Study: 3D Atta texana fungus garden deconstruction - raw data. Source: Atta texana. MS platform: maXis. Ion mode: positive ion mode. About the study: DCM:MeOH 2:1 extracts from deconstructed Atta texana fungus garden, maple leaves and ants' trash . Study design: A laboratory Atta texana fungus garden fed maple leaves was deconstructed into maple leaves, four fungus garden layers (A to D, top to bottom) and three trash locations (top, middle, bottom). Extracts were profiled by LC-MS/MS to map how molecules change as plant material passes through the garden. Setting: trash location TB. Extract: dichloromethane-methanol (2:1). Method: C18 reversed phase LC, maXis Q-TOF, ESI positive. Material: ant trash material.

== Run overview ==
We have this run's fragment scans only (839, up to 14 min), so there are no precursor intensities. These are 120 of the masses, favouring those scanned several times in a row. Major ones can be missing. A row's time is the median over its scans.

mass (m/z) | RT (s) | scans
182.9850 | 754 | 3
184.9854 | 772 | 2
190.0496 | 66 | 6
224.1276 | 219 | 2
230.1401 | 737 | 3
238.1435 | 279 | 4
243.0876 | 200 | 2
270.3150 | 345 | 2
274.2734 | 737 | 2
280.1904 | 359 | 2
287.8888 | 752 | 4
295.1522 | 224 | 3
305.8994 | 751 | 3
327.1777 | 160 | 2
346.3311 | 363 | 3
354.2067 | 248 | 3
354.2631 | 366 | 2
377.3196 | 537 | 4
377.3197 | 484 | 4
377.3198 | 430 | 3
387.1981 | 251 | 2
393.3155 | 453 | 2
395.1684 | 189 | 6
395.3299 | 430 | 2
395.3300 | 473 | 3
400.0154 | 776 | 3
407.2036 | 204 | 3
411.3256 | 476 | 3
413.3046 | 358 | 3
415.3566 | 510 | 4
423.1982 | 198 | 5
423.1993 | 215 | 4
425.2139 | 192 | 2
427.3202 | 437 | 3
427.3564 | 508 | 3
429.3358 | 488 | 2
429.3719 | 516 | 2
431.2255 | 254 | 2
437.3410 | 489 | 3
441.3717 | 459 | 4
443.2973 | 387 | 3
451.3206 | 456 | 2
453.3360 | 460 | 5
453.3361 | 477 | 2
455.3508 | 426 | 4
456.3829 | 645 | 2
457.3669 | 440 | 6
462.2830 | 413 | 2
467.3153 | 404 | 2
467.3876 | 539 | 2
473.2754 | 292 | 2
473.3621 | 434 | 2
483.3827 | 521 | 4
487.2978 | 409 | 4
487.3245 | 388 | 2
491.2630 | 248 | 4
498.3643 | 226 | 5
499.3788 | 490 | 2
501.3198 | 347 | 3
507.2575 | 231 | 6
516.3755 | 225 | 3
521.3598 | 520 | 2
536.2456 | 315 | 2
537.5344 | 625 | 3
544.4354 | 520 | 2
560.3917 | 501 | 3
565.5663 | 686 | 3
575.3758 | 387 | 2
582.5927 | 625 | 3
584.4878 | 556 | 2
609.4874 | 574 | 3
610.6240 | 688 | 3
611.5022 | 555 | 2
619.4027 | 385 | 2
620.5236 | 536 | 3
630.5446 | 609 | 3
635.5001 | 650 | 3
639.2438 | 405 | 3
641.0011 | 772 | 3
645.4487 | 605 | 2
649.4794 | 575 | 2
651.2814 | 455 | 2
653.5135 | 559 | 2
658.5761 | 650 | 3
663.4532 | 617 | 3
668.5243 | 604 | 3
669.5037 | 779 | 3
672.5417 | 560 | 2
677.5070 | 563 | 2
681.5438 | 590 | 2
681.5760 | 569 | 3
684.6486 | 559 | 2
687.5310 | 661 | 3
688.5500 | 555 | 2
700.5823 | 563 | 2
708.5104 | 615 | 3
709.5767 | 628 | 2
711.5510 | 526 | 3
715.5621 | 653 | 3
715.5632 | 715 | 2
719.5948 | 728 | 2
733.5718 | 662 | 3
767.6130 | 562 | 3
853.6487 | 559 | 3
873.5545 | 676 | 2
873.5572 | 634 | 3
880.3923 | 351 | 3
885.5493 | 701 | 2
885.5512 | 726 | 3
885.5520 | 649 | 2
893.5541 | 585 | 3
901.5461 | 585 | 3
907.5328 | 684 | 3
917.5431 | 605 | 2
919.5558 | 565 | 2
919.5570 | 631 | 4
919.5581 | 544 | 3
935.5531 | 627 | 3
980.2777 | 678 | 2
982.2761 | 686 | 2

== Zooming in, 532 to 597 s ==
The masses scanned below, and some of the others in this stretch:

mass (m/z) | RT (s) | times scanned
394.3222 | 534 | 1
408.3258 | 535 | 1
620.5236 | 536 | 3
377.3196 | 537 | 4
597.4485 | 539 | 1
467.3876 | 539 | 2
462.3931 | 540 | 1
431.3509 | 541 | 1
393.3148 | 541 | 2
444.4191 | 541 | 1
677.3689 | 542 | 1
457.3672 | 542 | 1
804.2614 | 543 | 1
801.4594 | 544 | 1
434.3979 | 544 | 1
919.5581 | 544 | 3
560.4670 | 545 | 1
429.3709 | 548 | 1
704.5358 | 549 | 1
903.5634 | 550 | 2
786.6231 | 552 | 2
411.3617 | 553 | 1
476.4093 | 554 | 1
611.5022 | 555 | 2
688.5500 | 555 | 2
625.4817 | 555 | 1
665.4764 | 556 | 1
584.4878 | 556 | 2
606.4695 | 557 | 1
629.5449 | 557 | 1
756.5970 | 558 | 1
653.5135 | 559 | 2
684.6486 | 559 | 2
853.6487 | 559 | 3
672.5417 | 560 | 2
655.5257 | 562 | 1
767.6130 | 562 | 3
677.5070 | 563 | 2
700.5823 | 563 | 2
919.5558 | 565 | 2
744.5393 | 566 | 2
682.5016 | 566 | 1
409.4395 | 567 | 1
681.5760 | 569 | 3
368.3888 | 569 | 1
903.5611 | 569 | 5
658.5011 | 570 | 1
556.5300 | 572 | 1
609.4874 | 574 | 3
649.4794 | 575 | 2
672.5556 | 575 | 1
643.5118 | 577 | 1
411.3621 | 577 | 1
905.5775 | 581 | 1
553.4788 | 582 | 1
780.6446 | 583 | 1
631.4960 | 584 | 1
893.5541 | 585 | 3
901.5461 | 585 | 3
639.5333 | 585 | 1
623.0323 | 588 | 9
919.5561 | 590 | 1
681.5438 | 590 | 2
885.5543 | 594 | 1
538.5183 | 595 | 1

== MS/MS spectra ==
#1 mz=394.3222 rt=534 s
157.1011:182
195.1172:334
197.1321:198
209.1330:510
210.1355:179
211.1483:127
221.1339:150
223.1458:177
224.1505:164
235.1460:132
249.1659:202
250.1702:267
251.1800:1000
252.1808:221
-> By mass alone: 157.1011 C12H13+.

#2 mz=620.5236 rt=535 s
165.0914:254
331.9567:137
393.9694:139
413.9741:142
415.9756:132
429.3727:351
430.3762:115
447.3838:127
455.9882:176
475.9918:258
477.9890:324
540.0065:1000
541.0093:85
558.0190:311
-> Best ion formula, uncertain: C38H70NO5+. Much of the strong signal is not assigned to this ion.

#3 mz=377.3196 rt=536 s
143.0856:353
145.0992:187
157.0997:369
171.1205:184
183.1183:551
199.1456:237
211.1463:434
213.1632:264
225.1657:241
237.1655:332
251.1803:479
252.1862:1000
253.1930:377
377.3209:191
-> Best ion formula, uncertain: C28H41+. This scan alone may not settle the call.

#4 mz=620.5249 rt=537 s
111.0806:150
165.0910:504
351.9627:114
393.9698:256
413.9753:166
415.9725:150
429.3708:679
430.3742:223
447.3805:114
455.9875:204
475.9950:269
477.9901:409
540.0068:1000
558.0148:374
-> Best ion formula, uncertain: C38H70NO5+. Much of the strong signal is not assigned to this ion.

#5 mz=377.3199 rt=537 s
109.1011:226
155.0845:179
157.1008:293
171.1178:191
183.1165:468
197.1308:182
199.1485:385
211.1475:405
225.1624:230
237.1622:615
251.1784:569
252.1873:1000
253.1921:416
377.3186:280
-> Best ion formula, uncertain: C28H41+.
Peak assignments: m/z 109.1011 C8H13+ | m/z 155.0845 C12H11+ | m/z 157.1008 C12H13+ | m/z 183.1165 C14H15+ | m/z 199.1485 C15H19+ | m/z 211.1475 C16H19+ | m/z 251.1784 C19H23+ | m/z 252.1873 C19H24+• | m/z 377.3186 C28H41+ precursor
Possible structures (probability): CC(C)C(C)C=CC(C)C1CC=C2C3=C(CCC21C)C1(C)CCC(O)CC1=CC3 as [M+H-H2O]+ 0.08 | CC(C)C(C)C=CC(C)C1CCC2C3=CC=C4C=CCCC4(C)C3=CCC21C as [M+H]+ 0.07 | something else 0.85

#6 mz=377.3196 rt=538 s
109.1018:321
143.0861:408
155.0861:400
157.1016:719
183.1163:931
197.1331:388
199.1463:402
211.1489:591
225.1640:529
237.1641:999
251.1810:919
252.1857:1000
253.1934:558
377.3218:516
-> Best ion formula, uncertain: C28H41+.
Peak assignments: m/z 109.1018 C8H13+ | m/z 143.0861 C11H11+ | m/z 155.0861 C12H11+ | m/z 157.1016 C12H13+ | m/z 183.1163 C14H15+ | m/z 197.1331 C15H17+ | m/z 211.1489 C16H19+ | m/z 225.1640 C17H21+ | m/z 237.1641 C18H21+ | m/z 252.1857 C19H24+• | m/z 377.3218 C28H41+ precursor
Possible structures (probability): CC(C)C(C)C=CC(C)C1CC=C2C3=C(CCC21C)C1(C)CCC(O)CC1=CC3 as [M+H-H2O]+ 0.08 | CC(C)C(C)C=CC(C)C1CCC2C3=CC=C4C=CCCC4(C)C3=CCC21C as [M+H]+ 0.07 | something else 0.85

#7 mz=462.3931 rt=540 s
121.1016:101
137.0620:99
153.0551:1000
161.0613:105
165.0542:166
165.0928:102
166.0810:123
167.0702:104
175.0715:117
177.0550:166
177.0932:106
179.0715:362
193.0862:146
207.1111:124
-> Best ion formula, uncertain: C29H52NO3+.
Peak assignments: m/z 121.1016 C9H13+ | m/z 153.0551 C8H9O3+ | m/z 165.0542 C9H9O3+ | m/z 167.0702 C9H11O3+ | m/z 177.0550 C10H9O3+ | m/z 193.0862 C11H13O3+
Possible structures for C29H48O3 [M+NH4]+ (probability): CC(=O)Oc1cc(C)c2c(c1)CCC(C)(CCCC(C)CCCC(C)CCCC(C)C)O2 0.09 | Cc1c(C)c2c(c(C=O)c1O)CCC(C)(CCCC(C)CCCC(C)CCCC(C)C)O2 0.05 | Cc1c(C)c2c(c(C)c1O)C(=O)CC(C)(CCCC(C)CCCC(C)CCCC(C)C)O2 0.05 | CC(=CC(=O)c1c(C)c(O)c(C)c(C)c1O)CCCC(C)CCCC(C)CCCC(C)C 0.04 | Cc1c(O)c(C=O)c(C)c2c1CCC(C)(CCCC(C)CCCC(C)CCCC(C)C)O2 0.03 | something else 0.74

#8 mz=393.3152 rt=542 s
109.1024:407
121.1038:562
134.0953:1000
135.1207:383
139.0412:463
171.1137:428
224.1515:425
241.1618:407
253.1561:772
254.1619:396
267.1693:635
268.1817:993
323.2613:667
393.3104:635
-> Unknown.

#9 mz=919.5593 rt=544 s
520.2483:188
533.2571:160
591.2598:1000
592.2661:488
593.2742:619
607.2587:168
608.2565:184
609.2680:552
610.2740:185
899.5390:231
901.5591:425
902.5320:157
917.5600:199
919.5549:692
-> Best ion formula, uncertain: C55H75N4O8+.
Peak assignments: m/z 520.2483 C34H34NO4+ | m/z 533.2571 C33H33N4O3+ | m/z 591.2598 C35H35N4O5+ | m/z 593.2742 C35H37N4O5+ | m/z 607.2587 C37H37NO7+• | m/z 609.2680 C35H37N4O6+ | m/z 902.5320 C55H72N3O8+ loss of NH3 | m/z 919.5549 C55H75N4O8+ precursor

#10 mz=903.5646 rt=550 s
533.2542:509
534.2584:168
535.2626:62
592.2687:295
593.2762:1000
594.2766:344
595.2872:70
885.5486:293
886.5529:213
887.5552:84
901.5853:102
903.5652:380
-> Best ion formula, uncertain: C55H75N4O7+.
Peak assignments: m/z 592.2687 C37H38NO6+ | m/z 593.2762 C35H37N4O5+ | m/z 885.5486 C55H73N4O6+ loss of H2O | m/z 903.5652 C55H75N4O7+ precursor

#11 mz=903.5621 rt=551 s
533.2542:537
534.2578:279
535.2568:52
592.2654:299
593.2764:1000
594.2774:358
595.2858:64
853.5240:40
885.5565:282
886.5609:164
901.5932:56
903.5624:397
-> Best ion formula, uncertain: C55H75N4O7+.
Peak assignments: m/z 534.2578 C30H36N3O6+ | m/z 592.2654 C35H36N4O5+• | m/z 593.2764 C35H37N4O5+ | m/z 853.5240 C54H69N4O5+ | m/z 886.5609 C55H74N4O6+• | m/z 903.5624 C55H75N4O7+ precursor

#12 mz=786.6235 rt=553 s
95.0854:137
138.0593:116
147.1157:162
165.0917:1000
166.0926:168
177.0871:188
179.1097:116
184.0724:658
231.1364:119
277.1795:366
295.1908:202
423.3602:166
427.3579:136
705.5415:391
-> By mass alone: 165.0917 C10H13O2+, 95.0854 C7H11+.

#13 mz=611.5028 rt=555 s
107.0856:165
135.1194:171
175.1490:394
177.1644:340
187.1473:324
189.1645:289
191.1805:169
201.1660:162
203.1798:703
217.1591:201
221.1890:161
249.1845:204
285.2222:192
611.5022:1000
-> Composition C40H67O4+; not identified further. This scan alone may not settle the call.
Peak assignments: m/z 107.0856 C8H11+ | m/z 177.1644 C13H21+ | m/z 187.1473 C14H19+ | m/z 189.1645 C14H21+ | m/z 203.1798 C15H23+ | m/z 217.1591 C15H21O+ | m/z 221.1890 C15H25O+ | m/z 249.1845 C16H25O2+ | m/z 285.2222 C20H29O+ | m/z 611.5022 C40H67O4+ precursor

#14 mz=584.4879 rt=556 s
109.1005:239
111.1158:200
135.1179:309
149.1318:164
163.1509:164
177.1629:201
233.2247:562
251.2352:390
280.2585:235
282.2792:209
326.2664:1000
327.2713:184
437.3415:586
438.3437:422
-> Composition C34H66NO6+; not identified further. This scan alone may not settle the call.

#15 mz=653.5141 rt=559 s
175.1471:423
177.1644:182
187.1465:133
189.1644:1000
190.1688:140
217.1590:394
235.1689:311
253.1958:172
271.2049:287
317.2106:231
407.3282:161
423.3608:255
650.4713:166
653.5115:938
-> [M+H]+ of C42H68O5; a weak lead is CCCCCCCCCCCC(=O)OC1CCC2(C)C(CCC3(C)C2C(=O)C=C2C4CC(C)(C(=O)O)CCC4(C)CCC23C)C1(C)C or something close to it. Class: Prenol lipids.
Peak assignments: m/z 175.1471 C13H19+ | m/z 177.1644 C13H21+ | m/z 189.1644 C14H21+ | m/z 217.1590 C15H21O+ | m/z 235.1689 C15H23O2+ | m/z 253.1958 C19H25+ | m/z 271.2049 C19H27O+ | m/z 317.2106 C20H29O3+ | m/z 423.3608 C30H47O+ | m/z 653.5115 C42H69O5+ precursor
Possible structures for C42H68O5 [M+H]+ (probability): CCCCCCCCCCCC(=O)OC1CCC2(C)C(CCC3(C)C2C(=O)C=C2C4CC(C)(C(=O)O)CCC4(C)CCC23C)C1(C)C 0.24 | CCCCCCCCCCCC(=O)OC1CCC2(C)C(CCC3(C)C2C(=O)C=C2C4CC(C)(C)CCC4(C(=O)O)CCC23C)C1(C)C (in silico) 0.04 | something else 0.72

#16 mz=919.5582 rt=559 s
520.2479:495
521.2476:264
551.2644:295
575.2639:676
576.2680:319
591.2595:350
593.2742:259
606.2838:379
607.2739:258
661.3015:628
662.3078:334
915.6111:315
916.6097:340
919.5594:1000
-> Best ion formula, uncertain: C55H75N4O8+.
Peak assignments: m/z 520.2479 C34H34NO4+ | m/z 591.2595 C35H35N4O5+ | m/z 593.2742 C35H37N4O5+ | m/z 606.2838 C38H40NO6+ | m/z 607.2739 C32H39N4O8+ | m/z 661.3015 C39H41N4O6+ | m/z 662.3078 C41H44NO7+ | m/z 919.5594 C55H75N4O8+ precursor

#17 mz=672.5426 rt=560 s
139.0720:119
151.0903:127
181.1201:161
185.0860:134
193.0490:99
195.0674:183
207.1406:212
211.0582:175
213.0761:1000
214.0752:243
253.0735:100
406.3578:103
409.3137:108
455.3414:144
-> Not annotated.

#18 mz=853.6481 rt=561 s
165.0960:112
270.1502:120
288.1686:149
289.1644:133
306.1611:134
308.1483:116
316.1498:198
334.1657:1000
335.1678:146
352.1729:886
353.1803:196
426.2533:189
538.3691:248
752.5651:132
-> No confident match or formula.

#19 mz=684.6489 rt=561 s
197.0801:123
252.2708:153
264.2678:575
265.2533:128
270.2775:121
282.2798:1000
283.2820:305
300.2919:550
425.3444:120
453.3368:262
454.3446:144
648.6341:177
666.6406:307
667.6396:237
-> Composition C42H86NO5+; not identified further. This scan alone may not settle the call.

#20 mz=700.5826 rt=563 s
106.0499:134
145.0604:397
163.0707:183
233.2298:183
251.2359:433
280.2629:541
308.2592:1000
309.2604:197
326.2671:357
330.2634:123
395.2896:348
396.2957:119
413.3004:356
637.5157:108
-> Likely formula C39H74N2O7 ([M+NH4]+, ion C39H78N3O7+). Class: Carboxylic acids and derivatives.
Peak assignments: m/z 106.0499 C3H8NO3+ | m/z 145.0604 C5H9N2O3+ | m/z 163.0707 C5H11N2O4+ | m/z 251.2359 C17H31O+ | m/z 280.2629 C18H34NO+ | m/z 308.2592 C19H34NO2+ | m/z 326.2671 C19H36NO3+ | m/z 330.2634 C18H36NO4+ | m/z 413.3004 C22H41N2O5+ | m/z 637.5157 C37H69N2O6+
Possible structures for C39H74N2O7 [M+NH4]+ (probability): CC(C)CCCCCCCCCCCCCC(=O)OC(CCCCCCCCCCCC(C)C)CC(=O)NCC(=O)NC(CO)C(=O)O 0.28 | CCCCCCCCCCCCCCCCC(=O)OC(CCCCCCCC)CCCCCCCC(=O)NCC(=O)NC(CO)C(=O)O 0.11 | something else 0.61

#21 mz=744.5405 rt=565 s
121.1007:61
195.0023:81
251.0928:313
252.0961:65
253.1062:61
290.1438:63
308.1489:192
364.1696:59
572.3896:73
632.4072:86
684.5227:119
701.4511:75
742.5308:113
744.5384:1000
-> By mass alone: 121.1007 C9H13+.

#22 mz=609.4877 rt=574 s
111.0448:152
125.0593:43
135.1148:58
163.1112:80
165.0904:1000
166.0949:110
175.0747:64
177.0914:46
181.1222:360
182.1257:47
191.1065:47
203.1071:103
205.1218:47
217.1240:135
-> Best ion formula, uncertain: C40H65O4+.
Peak assignments: m/z 111.0448 C6H7O2+ | m/z 125.0593 C7H9O2+ | m/z 163.1112 C11H15O+ | m/z 165.0904 C10H13O2+ | m/z 175.0747 C11H11O2+ | m/z 177.0914 C11H13O2+ | m/z 181.1222 C11H17O2+ | m/z 191.1065 C12H15O2+ | m/z 203.1071 C13H15O2+ | m/z 205.1218 C13H17O2+

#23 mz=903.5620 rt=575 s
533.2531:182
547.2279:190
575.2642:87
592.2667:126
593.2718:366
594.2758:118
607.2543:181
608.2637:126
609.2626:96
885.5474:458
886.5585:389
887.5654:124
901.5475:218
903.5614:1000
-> Likely formula C55H74N4O7 ([M+H]+, ion C55H75N4O7+). Class: Tetrapyrroles and derivatives.
Peak assignments: m/z 575.2642 C35H35N4O4+ | m/z 592.2667 C37H38NO6+ | m/z 607.2543 C35H35N4O6+ | m/z 608.2637 C37H38NO7+ | m/z 885.5474 C55H73N4O6+ loss of H2O | m/z 886.5585 C55H74N4O6+• | m/z 903.5614 C55H75N4O7+ precursor

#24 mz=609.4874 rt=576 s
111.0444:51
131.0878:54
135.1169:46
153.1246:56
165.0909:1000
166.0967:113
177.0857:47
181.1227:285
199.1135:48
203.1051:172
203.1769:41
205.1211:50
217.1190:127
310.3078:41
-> Best ion formula, uncertain: C40H65O4+. This scan alone may not settle the call.
Peak assignments: m/z 111.0444 C6H7O2+ | m/z 135.1169 C10H15+ | m/z 165.0909 C10H13O2+ | m/z 181.1227 C11H17O2+ | m/z 205.1211 C13H17O2+

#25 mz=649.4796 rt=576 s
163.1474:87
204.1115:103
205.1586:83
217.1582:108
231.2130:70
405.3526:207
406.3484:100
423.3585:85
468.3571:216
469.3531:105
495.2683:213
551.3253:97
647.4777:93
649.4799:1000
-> By mass alone: 163.1474 C12H19+.

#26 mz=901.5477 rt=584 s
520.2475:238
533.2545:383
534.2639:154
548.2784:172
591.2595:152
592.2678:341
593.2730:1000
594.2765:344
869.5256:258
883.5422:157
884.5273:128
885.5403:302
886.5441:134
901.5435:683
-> Best ion formula, uncertain: C55H73N4O7+. This scan alone may not settle the call.
Peak assignments: m/z 520.2475 C34H34NO4+ | m/z 534.2639 C35H36NO4+ | m/z 548.2784 C36H38NO4+ | m/z 591.2595 C35H35N4O5+ | m/z 592.2678 C37H38NO6+ | m/z 593.2730 C35H37N4O5+ | m/z 901.5435 C55H73N4O7+ precursor

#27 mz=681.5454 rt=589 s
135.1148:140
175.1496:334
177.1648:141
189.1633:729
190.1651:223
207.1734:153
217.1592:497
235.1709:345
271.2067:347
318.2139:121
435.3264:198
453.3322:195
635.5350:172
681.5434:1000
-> [M+H]+ of C44H72O5; a weak lead is CCCCCCCCCCCCCC(=O)OC1CCC2(C)C(CCC3(C)C2C(=O)C=C2C4CC(C)(C(=O)O)CCC4(C)CCC23C)C1(C)C or something close to it. Class: Prenol lipids.
Peak assignments: m/z 189.1633 C14H21+ | m/z 207.1734 C14H23O+ | m/z 217.1592 C15H21O+ | m/z 271.2067 C19H27O+ | m/z 435.3264 C30H43O2+ | m/z 681.5434 C44H73O5+ precursor
Possible structures for C44H72O5 [M+H]+ (probability): CCCCCCCCCCCCCC(=O)OC1CCC2(C)C(CCC3(C)C2C(=O)C=C2C4CC(C)(C(=O)O)CCC4(C)CCC23C)C1(C)C 0.19 | something else 0.81

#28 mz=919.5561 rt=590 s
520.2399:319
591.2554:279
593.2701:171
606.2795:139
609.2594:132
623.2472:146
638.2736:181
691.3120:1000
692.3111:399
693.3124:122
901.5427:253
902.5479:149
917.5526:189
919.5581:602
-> Best ion formula, uncertain: C55H75N4O8+. This scan alone may not settle the call.
Peak assignments: m/z 591.2554 C32H37N3O8+• | m/z 593.2701 C32H39N3O8+• | m/z 606.2795 C33H40N3O8+ | m/z 609.2594 C36H37N2O7+ | m/z 623.2472 C35H35N4O7+ | m/z 638.2736 C38H40NO8+ | m/z 691.3120 C40H43N4O7+ | m/z 692.3111 C41H44N2O8+• | m/z 901.5427 C55H73N4O7+ loss of H2O

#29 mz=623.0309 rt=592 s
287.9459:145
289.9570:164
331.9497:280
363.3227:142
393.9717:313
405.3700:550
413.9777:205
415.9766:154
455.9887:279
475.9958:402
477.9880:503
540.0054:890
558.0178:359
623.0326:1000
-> No confident match or formula.

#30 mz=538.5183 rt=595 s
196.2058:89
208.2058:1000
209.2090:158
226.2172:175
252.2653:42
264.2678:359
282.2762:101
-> Tentatively the lipid Cer 34:1;O2 (C34H67NO3, [M+H]+).
Peak assignments: m/z 196.2058 C13H26N+ | m/z 208.2058 C14H26N+ | m/z 226.2172 C14H28NO+ | m/z 264.2678 C18H34N+

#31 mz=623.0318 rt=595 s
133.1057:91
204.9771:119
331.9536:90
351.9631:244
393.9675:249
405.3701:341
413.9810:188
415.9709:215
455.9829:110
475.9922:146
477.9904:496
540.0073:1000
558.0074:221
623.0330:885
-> Not annotated.

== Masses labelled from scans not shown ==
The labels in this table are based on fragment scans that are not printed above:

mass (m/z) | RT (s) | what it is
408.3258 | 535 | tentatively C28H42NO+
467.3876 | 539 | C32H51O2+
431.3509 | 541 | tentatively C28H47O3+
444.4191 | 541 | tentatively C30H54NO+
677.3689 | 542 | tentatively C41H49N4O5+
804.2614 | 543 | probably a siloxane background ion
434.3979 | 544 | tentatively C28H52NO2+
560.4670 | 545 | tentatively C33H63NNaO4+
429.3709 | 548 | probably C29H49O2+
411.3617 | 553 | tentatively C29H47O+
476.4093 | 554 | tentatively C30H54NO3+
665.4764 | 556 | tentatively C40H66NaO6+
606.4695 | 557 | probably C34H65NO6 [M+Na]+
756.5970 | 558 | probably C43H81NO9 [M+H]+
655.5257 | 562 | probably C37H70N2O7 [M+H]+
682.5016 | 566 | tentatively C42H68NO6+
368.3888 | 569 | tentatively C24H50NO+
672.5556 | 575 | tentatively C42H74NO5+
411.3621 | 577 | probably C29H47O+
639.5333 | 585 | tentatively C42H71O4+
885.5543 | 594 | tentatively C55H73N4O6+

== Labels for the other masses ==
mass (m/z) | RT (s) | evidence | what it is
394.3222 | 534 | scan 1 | unassigned
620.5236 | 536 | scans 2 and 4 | tentatively C38H70NO5+ (the spectrum may be mixed)
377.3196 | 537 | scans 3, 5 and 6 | tentatively C28H41+
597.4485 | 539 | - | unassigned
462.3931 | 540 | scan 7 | tentatively C29H52NO3+
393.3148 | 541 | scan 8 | unassigned
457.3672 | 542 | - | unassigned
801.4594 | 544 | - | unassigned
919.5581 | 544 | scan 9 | tentatively C55H75N4O8+
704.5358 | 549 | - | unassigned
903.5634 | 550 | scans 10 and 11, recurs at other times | tentatively C55H75N4O7+ (perhaps background, or a peak's tail)
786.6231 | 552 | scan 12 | unassigned
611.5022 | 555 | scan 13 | probably C40H67O4+
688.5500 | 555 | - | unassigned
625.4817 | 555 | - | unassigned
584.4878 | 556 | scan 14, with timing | probably [M+H]+ of the molecule that gives 606.4695 (C34H65NO6)
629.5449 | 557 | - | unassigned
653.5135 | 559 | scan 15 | tentatively CCCCCCCCCCCC(=O)OC1CCC2(C)C(CCC3(C)C2C(=O)C=C2C4CC(C)(C(=O)O)CCC4(C)CCC23C)C1(C)C or an isomer, C42H68O5 [M+H]+
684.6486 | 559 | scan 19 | probably C42H86NO5+
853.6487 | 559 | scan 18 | unassigned
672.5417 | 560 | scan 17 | unassigned
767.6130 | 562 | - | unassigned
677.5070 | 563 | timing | probably [M+Na]+ of the molecule that gives 655.5257 (C37H70N2O7)
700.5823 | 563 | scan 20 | probably C39H74N2O7 [M+NH4]+
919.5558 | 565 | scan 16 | tentatively C55H75N4O8+
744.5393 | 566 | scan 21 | unassigned
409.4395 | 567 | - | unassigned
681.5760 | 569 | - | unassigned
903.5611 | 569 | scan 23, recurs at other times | probably C55H74N4O7 [M+H]+ (perhaps background, or a peak's tail)
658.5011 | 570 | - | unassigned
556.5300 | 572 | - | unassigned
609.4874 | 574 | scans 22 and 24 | tentatively C40H65O4+
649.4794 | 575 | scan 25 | unassigned
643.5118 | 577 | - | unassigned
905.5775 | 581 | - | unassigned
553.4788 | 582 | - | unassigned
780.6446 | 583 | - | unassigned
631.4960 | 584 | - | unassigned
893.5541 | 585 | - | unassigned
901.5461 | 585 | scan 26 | tentatively C55H73N4O7+
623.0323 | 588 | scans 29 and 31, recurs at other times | unassigned (perhaps background, or a peak's tail)
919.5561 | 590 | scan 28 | tentatively C55H75N4O8+
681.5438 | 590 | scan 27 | tentatively CCCCCCCCCCCCCC(=O)OC1CCC2(C)C(CCC3(C)C2C(=O)C=C2C4CC(C)(C(=O)O)CCC4(C)CCC23C)C1(C)C or an isomer, C44H72O5 [M+H]+
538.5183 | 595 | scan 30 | tentatively Cer 34:1;O2, C34H67NO3 [M+H]+

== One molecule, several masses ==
- At 557 s, 2 masses probably come from one molecule, C34H65NO6: 606.4695 [M+Na]+ and 584.4878 [M+H]+.
- At 562 s, 2 masses probably come from one molecule, C37H70N2O7: 655.5257 [M+H]+ and 677.5070 [M+Na]+.